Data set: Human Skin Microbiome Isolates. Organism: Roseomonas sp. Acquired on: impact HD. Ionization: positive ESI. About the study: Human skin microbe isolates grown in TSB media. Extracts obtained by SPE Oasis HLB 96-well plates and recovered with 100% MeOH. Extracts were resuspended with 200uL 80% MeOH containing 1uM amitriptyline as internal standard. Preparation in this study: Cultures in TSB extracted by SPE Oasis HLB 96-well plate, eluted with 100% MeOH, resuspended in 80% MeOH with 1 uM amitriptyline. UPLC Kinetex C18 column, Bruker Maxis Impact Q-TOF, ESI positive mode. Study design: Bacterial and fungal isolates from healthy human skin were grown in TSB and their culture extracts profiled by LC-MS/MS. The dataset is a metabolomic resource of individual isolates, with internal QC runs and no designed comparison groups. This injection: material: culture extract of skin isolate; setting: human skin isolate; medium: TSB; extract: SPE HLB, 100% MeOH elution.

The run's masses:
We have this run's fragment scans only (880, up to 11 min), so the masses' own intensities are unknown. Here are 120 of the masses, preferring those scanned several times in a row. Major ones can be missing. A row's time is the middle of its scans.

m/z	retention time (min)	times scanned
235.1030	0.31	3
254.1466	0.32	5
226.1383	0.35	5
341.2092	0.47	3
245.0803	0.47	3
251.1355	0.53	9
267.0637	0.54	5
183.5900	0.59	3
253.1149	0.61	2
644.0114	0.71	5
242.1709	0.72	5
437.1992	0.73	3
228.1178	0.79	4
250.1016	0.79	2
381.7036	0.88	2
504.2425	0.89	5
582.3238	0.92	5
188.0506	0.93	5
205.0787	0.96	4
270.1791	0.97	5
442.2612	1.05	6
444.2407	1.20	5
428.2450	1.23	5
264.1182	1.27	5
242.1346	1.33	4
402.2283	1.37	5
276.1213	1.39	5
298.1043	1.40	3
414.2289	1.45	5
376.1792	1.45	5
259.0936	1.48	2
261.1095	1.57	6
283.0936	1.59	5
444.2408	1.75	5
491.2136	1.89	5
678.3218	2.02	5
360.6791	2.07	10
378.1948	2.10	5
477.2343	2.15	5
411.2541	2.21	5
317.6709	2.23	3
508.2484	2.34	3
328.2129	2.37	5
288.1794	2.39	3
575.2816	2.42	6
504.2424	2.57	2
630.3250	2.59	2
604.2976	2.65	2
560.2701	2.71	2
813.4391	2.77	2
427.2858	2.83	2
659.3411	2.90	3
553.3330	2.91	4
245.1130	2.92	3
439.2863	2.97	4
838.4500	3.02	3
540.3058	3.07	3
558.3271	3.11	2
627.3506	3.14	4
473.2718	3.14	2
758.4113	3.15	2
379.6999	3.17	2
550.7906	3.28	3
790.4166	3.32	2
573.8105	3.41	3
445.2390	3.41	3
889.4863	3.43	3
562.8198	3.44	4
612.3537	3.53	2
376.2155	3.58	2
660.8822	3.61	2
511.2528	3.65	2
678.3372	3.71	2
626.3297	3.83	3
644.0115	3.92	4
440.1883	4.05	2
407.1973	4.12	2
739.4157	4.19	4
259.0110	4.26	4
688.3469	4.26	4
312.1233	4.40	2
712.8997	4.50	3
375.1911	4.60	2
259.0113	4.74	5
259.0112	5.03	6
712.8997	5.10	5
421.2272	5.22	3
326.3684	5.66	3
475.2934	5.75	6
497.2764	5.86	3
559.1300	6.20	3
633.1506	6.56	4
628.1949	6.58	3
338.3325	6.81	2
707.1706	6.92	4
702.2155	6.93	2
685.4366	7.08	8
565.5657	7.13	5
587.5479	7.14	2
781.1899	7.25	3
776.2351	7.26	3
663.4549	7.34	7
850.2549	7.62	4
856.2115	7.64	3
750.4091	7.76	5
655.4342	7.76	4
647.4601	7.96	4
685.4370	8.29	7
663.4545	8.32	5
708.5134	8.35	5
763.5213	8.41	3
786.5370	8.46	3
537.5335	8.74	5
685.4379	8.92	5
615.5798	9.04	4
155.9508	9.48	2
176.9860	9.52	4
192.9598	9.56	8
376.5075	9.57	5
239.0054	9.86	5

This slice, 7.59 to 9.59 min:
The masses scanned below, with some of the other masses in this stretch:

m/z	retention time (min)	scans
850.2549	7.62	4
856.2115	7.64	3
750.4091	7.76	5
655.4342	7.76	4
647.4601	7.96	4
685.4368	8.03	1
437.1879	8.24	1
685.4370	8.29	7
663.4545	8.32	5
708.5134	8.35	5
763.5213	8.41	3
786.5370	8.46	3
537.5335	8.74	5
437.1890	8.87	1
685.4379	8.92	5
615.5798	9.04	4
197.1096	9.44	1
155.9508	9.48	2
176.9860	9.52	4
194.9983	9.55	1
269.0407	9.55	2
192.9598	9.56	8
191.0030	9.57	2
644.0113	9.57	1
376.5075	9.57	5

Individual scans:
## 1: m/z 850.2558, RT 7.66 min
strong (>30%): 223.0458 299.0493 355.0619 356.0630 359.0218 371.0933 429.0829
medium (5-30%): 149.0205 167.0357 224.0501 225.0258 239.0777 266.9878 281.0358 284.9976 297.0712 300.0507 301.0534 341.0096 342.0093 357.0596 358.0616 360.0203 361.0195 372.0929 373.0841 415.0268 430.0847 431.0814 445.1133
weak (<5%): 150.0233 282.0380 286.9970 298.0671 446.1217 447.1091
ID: Tentative composition C42H44NO18+. Another ion of the same compound would help confirm this. Confidence 0.78.
Peaks: m/z 445.1133 C22H21O10+; m/z 431.0814 C17H19O13+; m/z 429.0829 C21H17O10+; m/z 372.0929 C15H18NO10+; m/z 361.0195 C16H9O10+; m/z 360.0203 C12H10NO12+; m/z 357.0596 C18H13O8+; m/z 342.0093 C12H8NO11+; m/z 225.0258 C9H7NO6+•; m/z 223.0458 C7H11O8+

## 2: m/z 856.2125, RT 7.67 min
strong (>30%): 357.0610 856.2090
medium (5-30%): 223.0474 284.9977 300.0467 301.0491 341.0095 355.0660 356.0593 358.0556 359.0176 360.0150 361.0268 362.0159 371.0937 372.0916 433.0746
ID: Tentative composition C42H40NaO18+. What was isolated is the M+1 isotope of that ion. Confidence 0.76.

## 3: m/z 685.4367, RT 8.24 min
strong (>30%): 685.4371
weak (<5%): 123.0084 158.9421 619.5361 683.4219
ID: Ion formula C42H63NaO4P+; adduct and structure open. Another ion of the same compound would help confirm this.

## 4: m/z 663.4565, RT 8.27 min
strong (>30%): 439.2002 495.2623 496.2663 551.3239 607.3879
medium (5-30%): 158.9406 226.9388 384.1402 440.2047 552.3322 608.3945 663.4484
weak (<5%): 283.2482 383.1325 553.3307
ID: Ion formula C42H64O4P+; adduct and structure open. This scan alone may not settle the call.

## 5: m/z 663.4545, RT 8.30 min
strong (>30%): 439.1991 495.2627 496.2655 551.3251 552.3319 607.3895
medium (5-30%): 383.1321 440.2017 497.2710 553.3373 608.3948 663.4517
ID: Ion formula C42H64O4P+; adduct and structure open. This scan alone may not settle the call.

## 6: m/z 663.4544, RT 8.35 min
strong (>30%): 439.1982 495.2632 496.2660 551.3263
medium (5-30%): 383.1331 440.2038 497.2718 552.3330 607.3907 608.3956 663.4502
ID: Ion formula C42H64O4P+; adduct and structure open. This scan alone may not settle the call.

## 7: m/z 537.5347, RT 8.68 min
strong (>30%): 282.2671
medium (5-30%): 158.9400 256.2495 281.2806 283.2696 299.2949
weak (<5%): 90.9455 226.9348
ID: Ranked ion formulas (unconfirmed): C34H69N2O2+, score 0.09. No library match.

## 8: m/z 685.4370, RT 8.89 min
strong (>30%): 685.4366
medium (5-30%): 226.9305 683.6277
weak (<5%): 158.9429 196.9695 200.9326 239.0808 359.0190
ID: Ion formula C42H63NaO4P+; adduct and structure open. Another ion of the same compound would help confirm this.

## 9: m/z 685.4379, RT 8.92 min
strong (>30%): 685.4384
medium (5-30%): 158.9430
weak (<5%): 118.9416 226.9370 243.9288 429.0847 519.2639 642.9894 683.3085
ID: Tentative composition C42H63NaO4P+. Another ion of the same compound would help confirm this.

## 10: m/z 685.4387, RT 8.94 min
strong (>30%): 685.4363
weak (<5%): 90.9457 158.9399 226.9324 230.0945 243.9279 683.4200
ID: Tentative composition C42H63NaO4P+. Another ion of the same compound would help confirm this.

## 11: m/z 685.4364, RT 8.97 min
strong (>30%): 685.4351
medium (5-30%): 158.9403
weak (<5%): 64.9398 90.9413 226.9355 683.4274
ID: Tentative composition C42H63NaO4P+. Another ion of the same compound would help confirm this.

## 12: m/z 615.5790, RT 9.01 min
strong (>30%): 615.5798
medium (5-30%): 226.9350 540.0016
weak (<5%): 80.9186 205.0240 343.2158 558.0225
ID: Likely inorganic or metal-containing ion. This scan alone may not settle the call. Confidence 0.78.

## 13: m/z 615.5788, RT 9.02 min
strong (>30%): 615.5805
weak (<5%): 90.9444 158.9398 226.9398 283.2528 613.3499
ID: Likely inorganic or metal-containing ion. Confidence 0.65.

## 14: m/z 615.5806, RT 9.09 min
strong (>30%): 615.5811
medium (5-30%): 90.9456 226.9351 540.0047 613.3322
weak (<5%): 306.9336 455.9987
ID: Likely inorganic or metal-containing ion. Confidence 0.80.

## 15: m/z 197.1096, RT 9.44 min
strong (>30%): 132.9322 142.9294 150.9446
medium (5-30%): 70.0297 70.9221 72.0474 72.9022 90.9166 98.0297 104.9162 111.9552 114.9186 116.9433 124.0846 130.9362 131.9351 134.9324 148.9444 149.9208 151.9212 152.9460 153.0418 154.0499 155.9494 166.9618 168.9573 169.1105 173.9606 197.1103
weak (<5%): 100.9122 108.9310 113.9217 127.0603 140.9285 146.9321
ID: Likely inorganic or metal-containing ion. Confidence 0.80.

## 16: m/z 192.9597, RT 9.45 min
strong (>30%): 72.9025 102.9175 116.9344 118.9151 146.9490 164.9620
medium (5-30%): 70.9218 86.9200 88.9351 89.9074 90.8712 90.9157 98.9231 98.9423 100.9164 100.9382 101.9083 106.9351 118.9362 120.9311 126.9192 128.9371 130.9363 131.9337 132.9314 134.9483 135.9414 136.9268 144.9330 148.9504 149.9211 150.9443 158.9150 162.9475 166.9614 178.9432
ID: Likely inorganic or metal-containing ion. Confidence 0.80.

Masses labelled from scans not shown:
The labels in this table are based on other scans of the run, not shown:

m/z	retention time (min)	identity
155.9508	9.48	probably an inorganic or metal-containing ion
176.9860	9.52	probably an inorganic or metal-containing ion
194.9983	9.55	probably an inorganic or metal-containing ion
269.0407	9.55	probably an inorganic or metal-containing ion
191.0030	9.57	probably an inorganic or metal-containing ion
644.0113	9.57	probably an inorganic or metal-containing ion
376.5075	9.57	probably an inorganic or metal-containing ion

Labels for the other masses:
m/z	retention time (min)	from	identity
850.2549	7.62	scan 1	tentatively C42H44NO18+
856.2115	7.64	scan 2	perhaps an isotope peak of C42H40NaO18+
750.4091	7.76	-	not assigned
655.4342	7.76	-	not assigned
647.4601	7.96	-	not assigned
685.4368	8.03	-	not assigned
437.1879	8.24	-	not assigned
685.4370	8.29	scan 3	probably C42H63NaO4P+
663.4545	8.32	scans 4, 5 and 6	probably C42H64O4P+
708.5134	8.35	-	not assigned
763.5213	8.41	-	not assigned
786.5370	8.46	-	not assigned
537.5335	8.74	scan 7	not assigned
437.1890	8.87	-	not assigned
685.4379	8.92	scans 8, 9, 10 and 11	probably C42H63NaO4P+
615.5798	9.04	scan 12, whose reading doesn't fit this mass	not assigned
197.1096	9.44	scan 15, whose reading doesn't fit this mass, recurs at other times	not assigned (perhaps background, or a peak's tail)
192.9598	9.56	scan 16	probably an inorganic or metal-containing ion